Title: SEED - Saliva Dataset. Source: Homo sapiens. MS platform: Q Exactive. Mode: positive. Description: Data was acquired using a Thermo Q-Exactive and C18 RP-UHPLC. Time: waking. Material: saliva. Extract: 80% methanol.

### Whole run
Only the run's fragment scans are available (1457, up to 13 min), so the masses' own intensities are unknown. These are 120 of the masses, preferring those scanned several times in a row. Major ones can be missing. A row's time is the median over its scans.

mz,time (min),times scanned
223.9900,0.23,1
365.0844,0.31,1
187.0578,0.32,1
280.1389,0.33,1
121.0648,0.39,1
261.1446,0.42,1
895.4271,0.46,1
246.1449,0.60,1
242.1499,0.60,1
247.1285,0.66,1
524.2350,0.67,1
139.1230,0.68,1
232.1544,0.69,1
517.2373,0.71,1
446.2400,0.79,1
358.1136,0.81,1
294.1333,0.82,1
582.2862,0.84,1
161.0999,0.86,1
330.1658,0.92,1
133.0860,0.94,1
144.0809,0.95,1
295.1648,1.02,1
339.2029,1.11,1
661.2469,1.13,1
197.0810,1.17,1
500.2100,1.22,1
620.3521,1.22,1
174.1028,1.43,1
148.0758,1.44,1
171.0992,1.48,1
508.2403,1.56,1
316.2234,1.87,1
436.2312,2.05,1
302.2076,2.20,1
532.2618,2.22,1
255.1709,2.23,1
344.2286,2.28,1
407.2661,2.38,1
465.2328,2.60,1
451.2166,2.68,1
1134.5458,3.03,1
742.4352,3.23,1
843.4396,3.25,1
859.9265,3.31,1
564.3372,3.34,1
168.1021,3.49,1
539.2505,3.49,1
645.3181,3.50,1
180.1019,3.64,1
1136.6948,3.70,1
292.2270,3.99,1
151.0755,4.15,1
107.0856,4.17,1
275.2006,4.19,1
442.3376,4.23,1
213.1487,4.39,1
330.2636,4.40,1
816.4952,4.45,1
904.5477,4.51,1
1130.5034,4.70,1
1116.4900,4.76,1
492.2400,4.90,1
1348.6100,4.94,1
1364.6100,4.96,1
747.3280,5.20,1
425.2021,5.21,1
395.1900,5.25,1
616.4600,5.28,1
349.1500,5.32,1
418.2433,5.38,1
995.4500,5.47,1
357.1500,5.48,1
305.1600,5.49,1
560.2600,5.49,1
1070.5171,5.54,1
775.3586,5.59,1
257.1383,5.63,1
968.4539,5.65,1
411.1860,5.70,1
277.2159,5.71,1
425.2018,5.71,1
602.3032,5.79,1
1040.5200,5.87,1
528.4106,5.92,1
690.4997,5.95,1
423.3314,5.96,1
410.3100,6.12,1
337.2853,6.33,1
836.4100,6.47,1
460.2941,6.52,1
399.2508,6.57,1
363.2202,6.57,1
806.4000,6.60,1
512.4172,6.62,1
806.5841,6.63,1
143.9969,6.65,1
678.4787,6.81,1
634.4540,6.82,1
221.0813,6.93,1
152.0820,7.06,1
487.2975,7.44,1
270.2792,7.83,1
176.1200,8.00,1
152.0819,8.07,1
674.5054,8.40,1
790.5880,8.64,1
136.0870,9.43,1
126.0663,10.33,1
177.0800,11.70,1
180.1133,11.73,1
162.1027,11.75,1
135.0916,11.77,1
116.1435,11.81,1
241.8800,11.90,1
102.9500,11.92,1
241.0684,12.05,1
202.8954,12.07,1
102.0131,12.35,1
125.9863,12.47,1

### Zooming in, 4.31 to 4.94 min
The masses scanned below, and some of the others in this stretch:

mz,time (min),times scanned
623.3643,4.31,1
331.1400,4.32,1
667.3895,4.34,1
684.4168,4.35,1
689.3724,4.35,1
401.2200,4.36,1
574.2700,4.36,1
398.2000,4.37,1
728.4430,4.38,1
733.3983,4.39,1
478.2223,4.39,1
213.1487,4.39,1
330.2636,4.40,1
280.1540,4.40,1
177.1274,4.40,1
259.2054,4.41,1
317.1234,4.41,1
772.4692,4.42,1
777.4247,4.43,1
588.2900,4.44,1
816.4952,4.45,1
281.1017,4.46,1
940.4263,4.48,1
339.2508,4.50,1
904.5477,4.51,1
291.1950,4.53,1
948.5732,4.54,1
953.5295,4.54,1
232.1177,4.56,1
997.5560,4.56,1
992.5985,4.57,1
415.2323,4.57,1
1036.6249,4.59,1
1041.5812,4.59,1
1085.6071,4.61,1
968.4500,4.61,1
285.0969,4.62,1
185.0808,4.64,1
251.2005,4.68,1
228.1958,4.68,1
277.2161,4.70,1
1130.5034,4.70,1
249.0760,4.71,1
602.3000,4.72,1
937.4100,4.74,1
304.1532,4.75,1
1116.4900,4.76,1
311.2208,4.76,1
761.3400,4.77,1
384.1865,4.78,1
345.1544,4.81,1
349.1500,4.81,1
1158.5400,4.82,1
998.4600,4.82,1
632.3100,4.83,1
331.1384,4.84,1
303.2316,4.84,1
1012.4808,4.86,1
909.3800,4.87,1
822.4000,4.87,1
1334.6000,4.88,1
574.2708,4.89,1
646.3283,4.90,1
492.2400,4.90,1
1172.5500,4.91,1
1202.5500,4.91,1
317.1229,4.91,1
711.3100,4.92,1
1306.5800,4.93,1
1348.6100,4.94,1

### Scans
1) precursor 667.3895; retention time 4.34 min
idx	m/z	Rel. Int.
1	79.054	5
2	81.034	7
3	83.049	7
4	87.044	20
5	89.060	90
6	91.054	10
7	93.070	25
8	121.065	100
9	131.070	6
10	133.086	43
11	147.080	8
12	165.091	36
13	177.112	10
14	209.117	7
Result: Likely OCCOCCOCCOCCOCCOCCOCCOCCOCCOCCOCCOCCOCCOc1ccccc1 (C32H58O14, [M+H]+).
Assigned peaks: 79.054 C6H7+ (*c1ccccc1); 81.034 C5H5O+; 83.049 C5H7O+; 87.044 C4H7O2+; 89.060 C4H9O2+ (*CCOCCO); 91.054 C7H7+; 93.070 C7H9+; 121.065 C8H9O+ (*CCOc1ccccc1); 131.070 C6H11O3+; 133.086 C6H13O3+ (*CCOCCOCCO); 147.080 C10H11O+; 165.091 C10H13O2+ (*CCOCCOc1ccccc1); 177.112 C8H17O4+ (*CCOCCOCCOCCO); 209.117 C12H17O3+ (*CCOCCOCCOc1ccccc1)
Ranked candidates for C32H58O14 [M+H]+: 70% OCCOCCOCCOCCOCCOCCOCCOCCOCCOCCOCCOCCOCCOc1ccccc1; 30% other

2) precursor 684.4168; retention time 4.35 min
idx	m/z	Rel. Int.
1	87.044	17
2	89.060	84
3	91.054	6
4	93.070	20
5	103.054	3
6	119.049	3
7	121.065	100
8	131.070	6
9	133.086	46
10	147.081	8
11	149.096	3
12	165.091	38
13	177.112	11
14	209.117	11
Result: Comes out with scan 1, and together they fit one molecule, C32H58O14, as [M+H]+ there and [M+NH4]+ here. [M+NH4]+ of C32H58O14; best candidate, uncertain: OCCOCCOCCOCCOCCOCCOCCOCCOCCOCCOCCOCCOCCOc1ccccc1. Class: Phenol ethers.
Assigned peaks: 87.044 C4H7O2+; 89.060 C4H9O2+; 91.054 C7H7+; 93.070 C7H9+; 121.065 C8H9O+; 131.070 C6H11O3+; 133.086 C6H13O3+; 147.081 C10H11O+; 165.091 C10H13O2+; 177.112 C8H17O4+; 209.117 C12H17O3+
Ranked candidates for C32H58O14 [M+NH4]+: 61% OCCOCCOCCOCCOCCOCCOCCOCCOCCOCCOCCOCCOCCOc1ccccc1; 39% other

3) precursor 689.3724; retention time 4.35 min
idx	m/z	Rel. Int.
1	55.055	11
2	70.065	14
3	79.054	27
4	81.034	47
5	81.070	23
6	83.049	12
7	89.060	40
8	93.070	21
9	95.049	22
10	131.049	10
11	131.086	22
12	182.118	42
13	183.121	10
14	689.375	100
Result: Appears at about the same time as scan 1, and together they fit one molecule, C32H58O14, as [M+H]+ there and [M+Na]+ here. From this scan alone: By mass alone: 131.086 C10H11+, 95.049 C6H7O+, 93.070 C7H9+, 89.060 C4H9O2+, 83.049 C5H7O+, 81.070 C6H9+, 81.034 C5H5O+, 79.054 C6H7+, 70.065 C4H8N+, 55.055 C4H7+. Possible markers: 89.060 (polyethylene glycol unit), 70.065 (proline immonium).

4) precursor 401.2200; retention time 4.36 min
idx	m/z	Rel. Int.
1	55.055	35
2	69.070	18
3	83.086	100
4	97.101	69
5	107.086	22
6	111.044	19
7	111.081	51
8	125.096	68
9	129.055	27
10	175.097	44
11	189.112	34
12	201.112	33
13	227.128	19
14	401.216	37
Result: By mass alone: 129.055 C6H9O3+, 125.096 C8H13O+, 111.081 C7H11O+, 111.044 C6H7O2+, 107.086 C8H11+, 97.101 C7H13+, 83.086 C6H11+, 69.070 C5H9+, 55.055 C4H7+.

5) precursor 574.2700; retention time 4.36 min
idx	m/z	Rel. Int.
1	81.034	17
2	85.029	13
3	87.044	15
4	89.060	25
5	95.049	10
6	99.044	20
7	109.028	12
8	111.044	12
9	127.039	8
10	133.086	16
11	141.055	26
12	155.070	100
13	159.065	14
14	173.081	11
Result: C23H44NO15+; most likely C23H40O15 as [M+NH4]+. No structure assigned.
Assigned peaks: 81.034 C5H5O+; 85.029 C4H5O2+; 87.044 C4H7O2+; 89.060 C4H9O2+; 95.049 C6H7O+; 99.044 C5H7O2+; 109.028 C6H5O2+; 111.044 C6H7O2+; 127.039 C6H7O3+; 133.086 C6H13O3+; 141.055 C7H9O3+; 155.070 C8H11O3+; 159.065 C7H11O4+; 173.081 C8H13O4+

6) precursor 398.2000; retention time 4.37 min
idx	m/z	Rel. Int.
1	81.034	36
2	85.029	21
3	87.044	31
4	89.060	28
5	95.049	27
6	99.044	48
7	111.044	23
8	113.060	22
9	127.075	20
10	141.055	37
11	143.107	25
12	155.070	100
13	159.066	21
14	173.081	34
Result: C16H32NO10+; most likely C16H28O10 as [M+NH4]+. No structure assigned.
Assigned peaks: 81.034 C5H5O+; 85.029 C4H5O2+; 87.044 C4H7O2+; 89.060 C4H9O2+; 95.049 C6H7O+; 99.044 C5H7O2+; 111.044 C6H7O2+; 113.060 C6H9O2+; 127.075 C7H11O2+; 141.055 C7H9O3+; 143.107 C8H15O2+; 155.070 C8H11O3+; 159.066 C7H11O4+; 173.081 C8H13O4+

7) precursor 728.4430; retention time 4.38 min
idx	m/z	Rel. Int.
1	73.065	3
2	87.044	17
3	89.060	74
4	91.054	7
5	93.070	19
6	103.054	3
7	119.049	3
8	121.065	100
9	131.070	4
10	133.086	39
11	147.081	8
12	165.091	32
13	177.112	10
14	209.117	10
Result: [M+NH4]+ of C34H62O15; best candidate, uncertain: OCCOCCOCCOCCOCCOCCOCCOCCOCCOCCOCCOCCOCCOCCOc1ccccc1. Class: Phenol ethers.
Assigned peaks: 87.044 C4H7O2+; 89.060 C4H9O2+; 91.054 C7H7+; 93.070 C7H9+; 121.065 C8H9O+; 131.070 C6H11O3+; 133.086 C6H13O3+; 147.081 C10H11O+; 165.091 C10H13O2+; 177.112 C8H17O4+; 209.117 C12H17O3+
Ranked candidates for C34H62O15 [M+NH4]+: 64% OCCOCCOCCOCCOCCOCCOCCOCCOCCOCCOCCOCCOCCOCCOc1ccccc1; 36% other

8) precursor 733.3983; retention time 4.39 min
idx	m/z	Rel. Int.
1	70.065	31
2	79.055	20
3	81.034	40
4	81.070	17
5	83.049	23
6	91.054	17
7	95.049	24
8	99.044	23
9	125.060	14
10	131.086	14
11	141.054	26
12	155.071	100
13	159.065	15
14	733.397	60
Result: Elutes with scan 7, and the two masses fit one molecule, C34H62O15, as [M+NH4]+ there and [M+Na]+ here. Without that clue: By mass alone: 155.071 C8H11O3+, 131.086 C10H11+, 125.060 C7H9O2+, 99.044 C5H7O2+, 95.049 C6H7O+, 91.054 C7H7+, 83.049 C5H7O+, 81.070 C6H9+, 81.034 C5H5O+, 79.055 C6H7+, 70.065 C4H8N+. Possible markers: 91.054 (benzyl or tropylium), 70.065 (proline immonium).

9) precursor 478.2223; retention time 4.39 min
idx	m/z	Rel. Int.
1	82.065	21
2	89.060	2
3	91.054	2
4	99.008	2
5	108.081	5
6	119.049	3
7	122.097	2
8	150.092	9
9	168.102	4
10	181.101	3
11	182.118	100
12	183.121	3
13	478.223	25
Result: Composition C28H32NO6+; not identified further.
Assigned peaks: 82.065 C5H8N+; 108.081 C7H10N+; 150.092 C9H12NO+; 182.118 C10H16NO2+; 478.223 C28H32NO6+ precursor

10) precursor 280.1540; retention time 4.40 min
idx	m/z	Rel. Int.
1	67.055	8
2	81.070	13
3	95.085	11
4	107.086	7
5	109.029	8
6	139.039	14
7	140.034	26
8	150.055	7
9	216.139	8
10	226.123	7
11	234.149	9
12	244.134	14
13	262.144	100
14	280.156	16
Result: Composition C15H22NO4+; not identified further.
Assigned peaks: 67.055 C5H7+; 81.070 C6H9+ loss of C9H13NO4; 95.085 C7H11+ loss of C8H11NO4; 107.086 C8H11+ loss of C7H11NO4; 109.029 C6H5O2+ loss of C9H17NO2; 139.039 C7H7O3+ loss of C8H15NO; 140.034 C6H6NO3+ loss of C9H16O; 150.055 C8H8NO2+ loss of C7H14O2; 216.139 C14H18NO+ loss of CH2O2 + H2O; 226.123 C15H16NO+ loss of 3 H2O; 234.149 C14H20NO2+ loss of CH2O2; 244.134 C15H18NO2+ loss of 2 H2O; 262.144 C15H20NO3+ loss of H2O; 280.156 C15H22NO4+ precursor

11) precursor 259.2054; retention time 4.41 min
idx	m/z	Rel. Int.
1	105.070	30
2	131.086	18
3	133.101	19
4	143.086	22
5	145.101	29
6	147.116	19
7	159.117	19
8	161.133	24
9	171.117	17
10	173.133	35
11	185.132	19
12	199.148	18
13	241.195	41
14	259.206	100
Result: Composition C18H27O+; not identified further.
Assigned peaks: 105.070 C8H9+ loss of C10H18O; 131.086 C10H11+ loss of C8H16O; 133.101 C10H13+ loss of C8H14O; 143.086 C11H11+ loss of C7H16O; 145.101 C11H13+ loss of C7H14O; 147.116 C11H15+ loss of C7H12O; 159.117 C12H15+ loss of C6H12O; 161.133 C12H17+ loss of C6H10O; 171.117 C13H15+ loss of C5H12O; 173.133 C13H17+ loss of C5H10O; 185.132 C14H17+ loss of C4H10O; 199.148 C15H19+ loss of C3H8O; 241.195 C18H25+ loss of H2O; 259.206 C18H27O+ precursor

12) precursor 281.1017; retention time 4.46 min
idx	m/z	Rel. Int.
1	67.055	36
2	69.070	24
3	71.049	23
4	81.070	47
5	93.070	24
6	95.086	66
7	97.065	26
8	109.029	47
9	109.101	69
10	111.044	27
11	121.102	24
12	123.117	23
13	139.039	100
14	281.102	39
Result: Ion formula probably C14H17O6+.
Assigned peaks: 67.055 C5H7+; 69.070 C5H9+; 71.049 C4H7O+; 81.070 C6H9+; 93.070 C7H9+ loss of C7H8O6; 95.086 C7H11+ loss of C7H6O6; 97.065 C6H9O+ loss of C8H8O5; 109.029 C6H5O2+ loss of C8H12O4; 109.101 C8H13+ loss of C6H4O6; 111.044 C6H7O2+ loss of C8H10O4; 121.102 C9H13+ loss of C5H4O6; 139.039 C7H7O3+ loss of C7H10O3; 281.102 C14H17O6+ precursor
Ranked candidates for C14H16O6 [M+H]+: 14% C=CC(=O)CCCC(=O)OC1C2CC3C(=O)OC1C3O2; 86% other

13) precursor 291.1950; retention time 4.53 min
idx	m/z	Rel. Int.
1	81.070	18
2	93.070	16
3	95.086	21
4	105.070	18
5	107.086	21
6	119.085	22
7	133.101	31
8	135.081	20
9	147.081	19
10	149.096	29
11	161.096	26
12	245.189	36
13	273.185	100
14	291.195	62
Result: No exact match. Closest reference: FA 18:2;O3 ([M+H-2H2O]+ 293.2111), shifted by -2.0157 (-H2). Ion formula C18H27O3+. The link is tentative.
Assigned peaks: 81.070 C6H9+; 93.070 C7H9+ loss of C11H18O3; 95.086 C7H11+ loss of C11H16O3; 105.070 C8H9+ loss of C10H18O3; 107.086 C8H11+ loss of C10H16O3; 119.085 C9H11+ loss of C9H16O3; 133.101 C10H13+ loss of C8H14O3; 135.081 C9H11O+ loss of C9H16O2; 147.081 C10H11O+ loss of C8H16O2; 149.096 C10H13O+ loss of C8H14O2; 161.096 C11H13O+ loss of C7H14O2; 245.189 C17H25O+ loss of CH2O2; 273.185 C18H25O2+ loss of H2O; 291.195 C18H27O3+ precursor

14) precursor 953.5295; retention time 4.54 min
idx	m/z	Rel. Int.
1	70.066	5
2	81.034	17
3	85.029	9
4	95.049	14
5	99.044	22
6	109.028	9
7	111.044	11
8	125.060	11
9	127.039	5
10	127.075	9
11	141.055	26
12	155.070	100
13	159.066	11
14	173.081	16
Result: By mass alone: 173.081 C8H13O4+, 155.070 C8H11O3+, 141.055 C7H9O3+, 127.075 C7H11O2+, 125.060 C7H9O2+, 111.044 C6H7O2+, 109.028 C6H5O2+, 99.044 C5H7O2+, 95.049 C6H7O+, 85.029 C4H5O2+, 81.034 C5H5O+.

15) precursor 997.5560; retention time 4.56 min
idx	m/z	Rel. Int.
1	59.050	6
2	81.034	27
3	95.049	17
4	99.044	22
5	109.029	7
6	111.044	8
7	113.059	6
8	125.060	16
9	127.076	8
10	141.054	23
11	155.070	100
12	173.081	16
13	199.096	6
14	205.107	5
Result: By mass alone: 173.081 C8H13O4+, 155.070 C8H11O3+, 127.076 C7H11O2+, 111.044 C6H7O2+, 109.029 C6H5O2+, 99.044 C5H7O2+, 95.049 C6H7O+, 81.034 C5H5O+, 59.050 C3H7O+.

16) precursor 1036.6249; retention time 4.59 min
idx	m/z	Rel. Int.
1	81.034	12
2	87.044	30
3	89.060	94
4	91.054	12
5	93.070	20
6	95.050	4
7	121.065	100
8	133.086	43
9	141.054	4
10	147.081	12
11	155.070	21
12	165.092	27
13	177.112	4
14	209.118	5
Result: By mass alone: 165.092 C10H13O2+, 155.070 C8H11O3+, 133.086 C6H13O3+, 121.065 C8H9O+, 93.070 C7H9+, 91.054 C7H7+, 89.060 C4H9O2+, 87.044 C4H7O2+, 81.034 C5H5O+. Possible markers: 133.086 (polyethylene glycol unit), 89.060 (polyethylene glycol unit).

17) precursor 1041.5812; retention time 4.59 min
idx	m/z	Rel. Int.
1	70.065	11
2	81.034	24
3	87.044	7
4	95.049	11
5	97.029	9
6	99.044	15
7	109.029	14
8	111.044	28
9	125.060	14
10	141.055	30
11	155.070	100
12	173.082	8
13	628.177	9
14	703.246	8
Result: By mass alone: 155.070 C8H11O3+, 141.055 C7H9O3+, 125.060 C7H9O2+, 111.044 C6H7O2+, 109.029 C6H5O2+, 99.044 C5H7O2+, 97.029 C5H5O2+, 95.049 C6H7O+, 87.044 C4H7O2+, 81.034 C5H5O+, 70.065 C4H8N+.

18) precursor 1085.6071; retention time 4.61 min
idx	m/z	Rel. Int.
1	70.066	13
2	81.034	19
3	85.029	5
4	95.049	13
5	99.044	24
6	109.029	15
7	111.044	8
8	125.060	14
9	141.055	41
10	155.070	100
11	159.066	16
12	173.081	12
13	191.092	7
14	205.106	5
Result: By mass alone: 173.081 C8H13O4+, 159.066 C7H11O4+, 155.070 C8H11O3+, 141.055 C7H9O3+, 125.060 C7H9O2+, 111.044 C6H7O2+, 109.029 C6H5O2+, 99.044 C5H7O2+, 95.049 C6H7O+, 81.034 C5H5O+, 70.066 C4H8N+.

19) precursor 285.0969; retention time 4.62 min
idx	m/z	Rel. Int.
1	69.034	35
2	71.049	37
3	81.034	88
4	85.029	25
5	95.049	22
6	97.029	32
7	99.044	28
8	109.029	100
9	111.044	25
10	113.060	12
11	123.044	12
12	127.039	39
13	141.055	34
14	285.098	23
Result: Ion formula probably C13H17O7+.
Assigned peaks: 69.034 C4H5O+; 71.049 C4H7O+; 81.034 C5H5O+; 85.029 C4H5O2+; 95.049 C6H7O+ loss of C7H10O6; 97.029 C5H5O2+ loss of C8H12O5; 99.044 C5H7O2+ loss of C8H10O5; 109.029 C6H5O2+ loss of C7H12O5; 111.044 C6H7O2+ loss of C7H10O5; 113.060 C6H9O2+ loss of C7H8O5; 123.044 C7H7O2+ loss of C6H10O5; 127.039 C6H7O3+ loss of C7H10O4; 141.055 C7H9O3+ loss of C6H8O4; 285.098 C13H17O7+ precursor

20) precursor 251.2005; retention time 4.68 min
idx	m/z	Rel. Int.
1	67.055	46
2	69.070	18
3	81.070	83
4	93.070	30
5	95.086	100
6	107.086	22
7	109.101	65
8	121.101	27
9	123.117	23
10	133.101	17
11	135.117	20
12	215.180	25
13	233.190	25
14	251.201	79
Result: Composition C16H27O2+; not identified further.
Assigned peaks: 67.055 C5H7+ loss of C11H20O2; 69.070 C5H9+ loss of C11H18O2; 81.070 C6H9+ loss of C10H18O2; 93.070 C7H9+ loss of C9H18O2; 95.086 C7H11+ loss of C9H16O2; 107.086 C8H11+ loss of C8H16O2; 109.101 C8H13+ loss of C8H14O2; 121.101 C9H13+ loss of C7H14O2; 123.117 C9H15+ loss of C7H12O2; 133.101 C10H13+ loss of C6H14O2; 135.117 C10H15+ loss of C6H12O2; 215.180 C16H23+ loss of 2 H2O; 233.190 C16H25O+ loss of H2O; 251.201 C16H27O2+ precursor

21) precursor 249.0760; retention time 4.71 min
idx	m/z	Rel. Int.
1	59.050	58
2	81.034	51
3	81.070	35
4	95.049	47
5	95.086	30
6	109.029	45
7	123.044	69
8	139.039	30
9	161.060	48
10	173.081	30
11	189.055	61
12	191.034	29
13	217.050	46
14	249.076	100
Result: Composition C13H13O5+; not identified further.
Assigned peaks: 59.050 C3H7O+ loss of C10H6O4; 81.034 C5H5O+ loss of C8H8O4; 81.070 C6H9+ loss of C7H4O5; 95.049 C6H7O+ loss of C7H6O4; 109.029 C6H5O2+ loss of C7H8O3; 123.044 C7H7O2+ loss of C6H6O3; 139.039 C7H7O3+ loss of C6H6O2; 161.060 C10H9O2+ loss of C3H4O3; 189.055 C11H9O3+ loss of C2H4O2; 191.034 C10H7O4+ loss of C3H6O; 217.050 C12H9O4+ loss of CH4O; 249.076 C13H13O5+ precursor

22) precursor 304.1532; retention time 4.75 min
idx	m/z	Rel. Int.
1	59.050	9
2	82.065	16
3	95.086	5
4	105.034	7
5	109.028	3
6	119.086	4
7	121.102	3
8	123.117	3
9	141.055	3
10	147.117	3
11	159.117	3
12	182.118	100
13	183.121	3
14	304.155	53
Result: Likely Cocaine, COC(=O)C1C(OC(=O)c2ccccc2)CC2CCC1N2C (C17H21NO4, [M+H]+). Class: Benzene and substituted derivatives.
Assigned peaks: 59.050 C3H7O+; 82.065 C5H8N+; 95.086 C7H11+; 105.034 C7H5O+ benzoyl; 182.118 C10H16NO2+ (*C1CC2CCC(C1C(=O)OC)N2C); 304.155 C17H22NO4+ precursor
Ranked candidates for C17H21NO4 [M+H]+: 85% Cocaine, COC(=O)C1C(OC(=O)c2ccccc2)CC2CCC1N2C; 15% other

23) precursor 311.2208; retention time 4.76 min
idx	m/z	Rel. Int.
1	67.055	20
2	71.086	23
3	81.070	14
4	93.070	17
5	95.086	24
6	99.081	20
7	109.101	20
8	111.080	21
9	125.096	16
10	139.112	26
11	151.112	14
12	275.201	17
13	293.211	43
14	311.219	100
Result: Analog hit: FA 18:2;O | [M+H]+ | delta +13.9793 | +O -H2. Ion C18H31O4+, neutral C18H30O4. Treat the relationship as a lead only.
Assigned peaks: 67.055 C5H7+; 71.086 C5H11+; 81.070 C6H9+; 93.070 C7H9+; 95.086 C7H11+; 99.081 C6H11O+; 109.101 C8H13+; 111.080 C7H11O+; 125.096 C8H13O+ loss of C10H18O3; 139.112 C9H15O+ loss of C9H16O3; 151.112 C10H15O+ loss of C8H16O3; 275.201 C18H27O2+ loss of 2 H2O; 293.211 C18H29O3+ loss of H2O; 311.219 C18H31O4+ precursor

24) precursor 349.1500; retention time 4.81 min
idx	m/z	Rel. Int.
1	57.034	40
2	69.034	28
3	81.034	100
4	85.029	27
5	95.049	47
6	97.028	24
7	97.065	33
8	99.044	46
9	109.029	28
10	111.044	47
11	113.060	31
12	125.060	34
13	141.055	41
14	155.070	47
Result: Composition C15H25O9+; not identified further.
Assigned peaks: 57.034 C3H5O+; 69.034 C4H5O+; 81.034 C5H5O+; 85.029 C4H5O2+; 95.049 C6H7O+; 97.028 C5H5O2+; 97.065 C6H9O+; 99.044 C5H7O2+; 109.029 C6H5O2+; 111.044 C6H7O2+; 113.060 C6H9O2+; 125.060 C7H9O2+; 141.055 C7H9O3+; 155.070 C8H11O3+ loss of C7H14O6

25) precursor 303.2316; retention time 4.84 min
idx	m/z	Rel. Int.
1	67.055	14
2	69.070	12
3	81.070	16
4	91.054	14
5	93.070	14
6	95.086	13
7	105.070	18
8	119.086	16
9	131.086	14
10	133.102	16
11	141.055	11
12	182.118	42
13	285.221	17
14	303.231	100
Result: Composition C20H31O2+; not identified further.
Assigned peaks: 67.055 C5H7+; 69.070 C5H9+; 81.070 C6H9+; 91.054 C7H7+; 93.070 C7H9+; 95.086 C7H11+; 105.070 C8H9+ loss of C12H22O2; 119.086 C9H11+ loss of C11H20O2; 131.086 C10H11+ loss of C10H20O2; 133.102 C10H13+ loss of C10H18O2; 285.221 C20H29O+ loss of H2O; 303.231 C20H31O2+ precursor

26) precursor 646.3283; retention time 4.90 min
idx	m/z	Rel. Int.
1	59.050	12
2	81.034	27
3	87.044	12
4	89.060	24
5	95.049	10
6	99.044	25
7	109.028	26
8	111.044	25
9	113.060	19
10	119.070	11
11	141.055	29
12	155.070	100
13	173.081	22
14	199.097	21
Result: Ion formula probably C27H52NO16+.
Assigned peaks: 59.050 C3H7O+; 81.034 C5H5O+; 87.044 C4H7O2+; 89.060 C4H9O2+; 95.049 C6H7O+; 99.044 C5H7O2+; 109.028 C6H5O2+; 111.044 C6H7O2+; 113.060 C6H9O2+; 119.070 C5H11O3+; 141.055 C7H9O3+; 155.070 C8H11O3+; 173.081 C8H13O4+; 199.097 C10H15O4+

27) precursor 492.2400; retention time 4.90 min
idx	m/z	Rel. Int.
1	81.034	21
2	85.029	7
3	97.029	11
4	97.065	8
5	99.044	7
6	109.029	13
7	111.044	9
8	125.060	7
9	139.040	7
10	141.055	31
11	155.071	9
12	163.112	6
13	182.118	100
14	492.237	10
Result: By mass alone: 163.112 C11H15O+, 155.071 C8H11O3+, 141.055 C7H9O3+, 125.060 C7H9O2+, 111.044 C6H7O2+, 109.029 C6H5O2+, 99.044 C5H7O2+, 97.065 C6H9O+, 97.029 C5H5O2+, 85.029 C4H5O2+, 81.034 C5H5O+.

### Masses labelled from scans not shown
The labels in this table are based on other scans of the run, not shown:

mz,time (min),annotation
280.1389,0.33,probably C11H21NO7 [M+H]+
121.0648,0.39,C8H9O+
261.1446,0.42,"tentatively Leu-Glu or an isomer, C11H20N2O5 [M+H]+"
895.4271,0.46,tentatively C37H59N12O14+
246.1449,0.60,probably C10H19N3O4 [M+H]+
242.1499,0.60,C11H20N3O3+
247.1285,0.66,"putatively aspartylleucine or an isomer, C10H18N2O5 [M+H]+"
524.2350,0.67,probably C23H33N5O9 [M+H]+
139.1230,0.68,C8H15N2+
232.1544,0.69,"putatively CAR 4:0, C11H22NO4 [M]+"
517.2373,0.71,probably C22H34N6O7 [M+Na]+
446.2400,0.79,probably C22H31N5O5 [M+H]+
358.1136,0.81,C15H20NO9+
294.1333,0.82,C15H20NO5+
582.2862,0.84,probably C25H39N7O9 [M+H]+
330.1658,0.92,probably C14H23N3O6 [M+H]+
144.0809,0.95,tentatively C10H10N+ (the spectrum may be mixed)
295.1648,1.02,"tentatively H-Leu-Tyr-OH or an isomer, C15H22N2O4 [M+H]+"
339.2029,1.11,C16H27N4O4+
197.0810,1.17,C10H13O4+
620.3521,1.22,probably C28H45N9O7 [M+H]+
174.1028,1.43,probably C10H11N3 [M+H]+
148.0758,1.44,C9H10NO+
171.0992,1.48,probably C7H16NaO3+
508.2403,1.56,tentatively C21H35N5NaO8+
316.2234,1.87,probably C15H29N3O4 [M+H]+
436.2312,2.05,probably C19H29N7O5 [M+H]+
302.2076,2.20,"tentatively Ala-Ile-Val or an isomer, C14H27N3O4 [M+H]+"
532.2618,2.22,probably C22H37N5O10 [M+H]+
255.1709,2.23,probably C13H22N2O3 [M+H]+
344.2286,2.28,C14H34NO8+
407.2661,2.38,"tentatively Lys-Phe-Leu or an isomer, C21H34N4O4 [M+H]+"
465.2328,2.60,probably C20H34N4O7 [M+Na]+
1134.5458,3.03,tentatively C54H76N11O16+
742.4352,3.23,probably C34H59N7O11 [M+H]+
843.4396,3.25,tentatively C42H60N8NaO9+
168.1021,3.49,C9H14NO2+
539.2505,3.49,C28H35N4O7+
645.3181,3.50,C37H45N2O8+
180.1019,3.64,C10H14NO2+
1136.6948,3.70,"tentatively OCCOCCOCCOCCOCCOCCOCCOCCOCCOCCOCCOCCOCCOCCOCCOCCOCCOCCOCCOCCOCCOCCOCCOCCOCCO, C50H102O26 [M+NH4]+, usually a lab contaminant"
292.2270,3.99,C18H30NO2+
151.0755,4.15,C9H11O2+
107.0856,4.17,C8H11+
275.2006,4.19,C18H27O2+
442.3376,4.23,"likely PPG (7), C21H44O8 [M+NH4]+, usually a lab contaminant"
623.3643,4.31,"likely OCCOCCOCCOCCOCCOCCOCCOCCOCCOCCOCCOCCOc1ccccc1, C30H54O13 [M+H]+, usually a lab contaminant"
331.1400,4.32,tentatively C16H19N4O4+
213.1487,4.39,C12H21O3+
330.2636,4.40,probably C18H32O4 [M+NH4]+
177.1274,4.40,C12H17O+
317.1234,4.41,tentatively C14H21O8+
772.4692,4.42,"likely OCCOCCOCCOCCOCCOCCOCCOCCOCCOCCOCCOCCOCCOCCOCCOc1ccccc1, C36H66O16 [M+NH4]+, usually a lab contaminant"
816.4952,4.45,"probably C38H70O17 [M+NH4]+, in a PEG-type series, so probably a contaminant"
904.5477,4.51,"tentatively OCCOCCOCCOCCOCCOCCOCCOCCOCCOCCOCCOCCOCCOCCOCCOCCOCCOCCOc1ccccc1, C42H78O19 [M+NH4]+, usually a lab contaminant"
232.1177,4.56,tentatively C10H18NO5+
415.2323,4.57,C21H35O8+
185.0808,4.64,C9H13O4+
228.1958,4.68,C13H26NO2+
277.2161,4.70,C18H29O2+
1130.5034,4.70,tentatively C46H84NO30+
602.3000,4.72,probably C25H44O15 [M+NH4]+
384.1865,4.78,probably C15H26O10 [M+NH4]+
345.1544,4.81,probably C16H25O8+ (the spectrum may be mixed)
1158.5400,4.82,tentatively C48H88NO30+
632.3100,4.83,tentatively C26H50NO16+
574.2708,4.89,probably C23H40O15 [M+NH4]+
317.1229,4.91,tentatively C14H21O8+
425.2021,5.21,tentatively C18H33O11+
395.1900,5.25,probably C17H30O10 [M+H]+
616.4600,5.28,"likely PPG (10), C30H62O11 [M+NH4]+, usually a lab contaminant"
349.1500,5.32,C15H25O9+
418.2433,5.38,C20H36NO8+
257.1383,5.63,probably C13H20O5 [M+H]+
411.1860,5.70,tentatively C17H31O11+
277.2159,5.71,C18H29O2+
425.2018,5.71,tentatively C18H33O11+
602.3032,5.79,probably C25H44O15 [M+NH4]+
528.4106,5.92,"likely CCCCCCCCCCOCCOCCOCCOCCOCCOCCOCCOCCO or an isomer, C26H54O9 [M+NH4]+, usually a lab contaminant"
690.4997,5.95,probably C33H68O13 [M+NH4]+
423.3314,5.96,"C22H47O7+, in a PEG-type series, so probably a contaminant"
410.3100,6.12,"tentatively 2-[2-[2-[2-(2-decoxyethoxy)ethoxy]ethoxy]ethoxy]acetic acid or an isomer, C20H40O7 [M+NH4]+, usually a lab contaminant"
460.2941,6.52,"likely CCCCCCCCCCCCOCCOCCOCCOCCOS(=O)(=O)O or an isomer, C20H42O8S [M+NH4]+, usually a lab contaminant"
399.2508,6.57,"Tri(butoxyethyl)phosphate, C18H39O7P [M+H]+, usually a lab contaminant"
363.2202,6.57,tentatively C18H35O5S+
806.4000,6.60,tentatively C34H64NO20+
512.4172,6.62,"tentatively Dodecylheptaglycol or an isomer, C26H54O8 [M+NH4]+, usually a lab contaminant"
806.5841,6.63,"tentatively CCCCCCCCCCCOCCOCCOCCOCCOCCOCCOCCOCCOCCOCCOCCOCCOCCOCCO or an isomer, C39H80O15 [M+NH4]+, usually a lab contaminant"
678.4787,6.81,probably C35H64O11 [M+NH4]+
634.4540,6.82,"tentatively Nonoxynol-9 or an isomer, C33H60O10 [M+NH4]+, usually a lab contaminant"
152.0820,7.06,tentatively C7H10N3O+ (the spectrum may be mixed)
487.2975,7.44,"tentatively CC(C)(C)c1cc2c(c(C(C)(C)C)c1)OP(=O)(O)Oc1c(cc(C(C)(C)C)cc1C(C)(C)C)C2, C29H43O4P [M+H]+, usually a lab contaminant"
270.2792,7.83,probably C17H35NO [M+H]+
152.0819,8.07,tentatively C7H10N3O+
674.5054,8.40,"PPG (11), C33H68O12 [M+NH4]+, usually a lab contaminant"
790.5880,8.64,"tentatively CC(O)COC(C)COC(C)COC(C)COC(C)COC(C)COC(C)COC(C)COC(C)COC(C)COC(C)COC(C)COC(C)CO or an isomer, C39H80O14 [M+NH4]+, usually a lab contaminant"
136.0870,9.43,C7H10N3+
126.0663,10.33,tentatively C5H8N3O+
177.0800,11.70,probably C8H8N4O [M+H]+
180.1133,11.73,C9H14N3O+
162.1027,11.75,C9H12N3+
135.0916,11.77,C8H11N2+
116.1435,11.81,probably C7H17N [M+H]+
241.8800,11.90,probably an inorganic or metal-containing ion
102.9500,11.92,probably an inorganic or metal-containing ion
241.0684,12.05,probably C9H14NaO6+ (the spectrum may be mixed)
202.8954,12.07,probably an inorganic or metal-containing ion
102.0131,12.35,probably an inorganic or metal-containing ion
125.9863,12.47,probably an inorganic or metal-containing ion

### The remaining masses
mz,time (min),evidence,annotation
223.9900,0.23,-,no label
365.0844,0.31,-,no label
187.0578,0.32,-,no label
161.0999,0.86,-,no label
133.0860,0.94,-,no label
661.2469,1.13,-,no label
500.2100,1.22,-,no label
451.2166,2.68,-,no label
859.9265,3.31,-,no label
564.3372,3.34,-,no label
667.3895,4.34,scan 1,"likely OCCOCCOCCOCCOCCOCCOCCOCCOCCOCCOCCOCCOCCOc1ccccc1, C32H58O14 [M+H]+, usually a lab contaminant"
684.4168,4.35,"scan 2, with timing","probably [M+NH4]+ of the molecule that gives 667.3895 (C32H58O14), usually a lab contaminant"
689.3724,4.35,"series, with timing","probably [M+Na]+ of the molecule that gives 667.3895 (C32H58O14), usually a lab contaminant"
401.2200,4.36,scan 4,no label
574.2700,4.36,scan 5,probably C23H40O15 [M+NH4]+
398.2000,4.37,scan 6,probably C16H28O10 [M+NH4]+
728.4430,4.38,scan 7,"tentatively OCCOCCOCCOCCOCCOCCOCCOCCOCCOCCOCCOCCOCCOCCOc1ccccc1, C34H62O15 [M+NH4]+, usually a lab contaminant"
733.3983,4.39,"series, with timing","probably [M+Na]+ of the molecule that gives 728.4430 (C34H62O15), usually a lab contaminant"
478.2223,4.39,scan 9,C28H32NO6+
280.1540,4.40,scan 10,C15H22NO4+
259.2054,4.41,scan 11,C18H27O+
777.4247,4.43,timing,"probably [M+Na]+ of the molecule that gives 772.4692 (C36H66O16), usually a lab contaminant"
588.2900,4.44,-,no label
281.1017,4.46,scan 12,tentatively C14H17O6+
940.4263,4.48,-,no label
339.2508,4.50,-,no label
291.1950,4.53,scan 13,C18H27O3+
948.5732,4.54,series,"probably an ethoxylated polymer, one of a series 44.026 Da apart in neutral mass"
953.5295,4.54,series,"probably an ethoxylated polymer, one of a series 44.026 Da apart in neutral mass"
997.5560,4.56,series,"probably an ethoxylated polymer, one of a series 44.026 Da apart in neutral mass"
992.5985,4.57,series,"probably an ethoxylated polymer, one of a series 44.026 Da apart in neutral mass"
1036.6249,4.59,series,"probably an ethoxylated polymer, one of a series 44.026 Da apart in neutral mass"
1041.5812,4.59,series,"probably an ethoxylated polymer, one of a series 44.026 Da apart in neutral mass"
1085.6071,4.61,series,"probably an ethoxylated polymer, one of a series 44.026 Da apart in neutral mass"
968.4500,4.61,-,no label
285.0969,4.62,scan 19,tentatively C13H17O7+
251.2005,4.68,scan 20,C16H27O2+
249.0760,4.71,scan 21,C13H13O5+
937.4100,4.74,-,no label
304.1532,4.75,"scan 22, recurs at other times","likely Cocaine, C17H21NO4 [M+H]+ (perhaps background, or a peak's tail)"
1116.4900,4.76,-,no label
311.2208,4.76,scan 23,probably C18H30O4 [M+H]+
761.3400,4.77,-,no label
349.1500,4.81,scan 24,C15H25O9+
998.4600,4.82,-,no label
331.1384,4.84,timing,probably [M+H-2H2O]+ of the molecule that gives 384.1865 (C15H26O10)
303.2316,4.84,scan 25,C20H31O2+
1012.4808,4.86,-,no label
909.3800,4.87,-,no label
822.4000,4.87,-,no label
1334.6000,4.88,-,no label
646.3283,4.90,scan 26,tentatively C27H52NO16+
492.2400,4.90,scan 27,no label
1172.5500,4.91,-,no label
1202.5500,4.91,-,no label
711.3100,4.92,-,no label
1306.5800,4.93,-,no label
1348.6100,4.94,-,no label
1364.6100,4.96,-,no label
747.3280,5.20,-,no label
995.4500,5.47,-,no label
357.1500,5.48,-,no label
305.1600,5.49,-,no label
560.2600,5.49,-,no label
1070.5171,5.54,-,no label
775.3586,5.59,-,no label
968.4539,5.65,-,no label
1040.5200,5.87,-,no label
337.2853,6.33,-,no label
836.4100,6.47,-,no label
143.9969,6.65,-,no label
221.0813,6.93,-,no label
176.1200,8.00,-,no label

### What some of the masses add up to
- At 4.34 min, 3 masses probably come from one molecule, likely OCCOCCOCCOCCOCCOCCOCCOCCOCCOCCOCCOCCOCCOc1ccccc1 (C32H58O14), usually a lab contaminant: 667.3895 [M+H]+, 689.3724 [M+Na]+ and 684.4168 [M+NH4]+.
- At 4.38 min, 2 masses probably come from one molecule, tentatively OCCOCCOCCOCCOCCOCCOCCOCCOCCOCCOCCOCCOCCOCCOc1ccccc1 (C34H62O15), usually a lab contaminant: 728.4430 [M+NH4]+ and 733.3983 [M+Na]+.
- At 4.42 min, 2 masses probably come from one molecule, likely OCCOCCOCCOCCOCCOCCOCCOCCOCCOCCOCCOCCOCCOCCOCCOc1ccccc1 (C36H66O16), usually a lab contaminant: 772.4692 [M+NH4]+ and 777.4247 [M+Na]+.
- At 4.78 min, 2 masses probably come from one molecule, C15H26O10: 384.1865 [M+NH4]+ and 331.1384 [M+H-2H2O]+.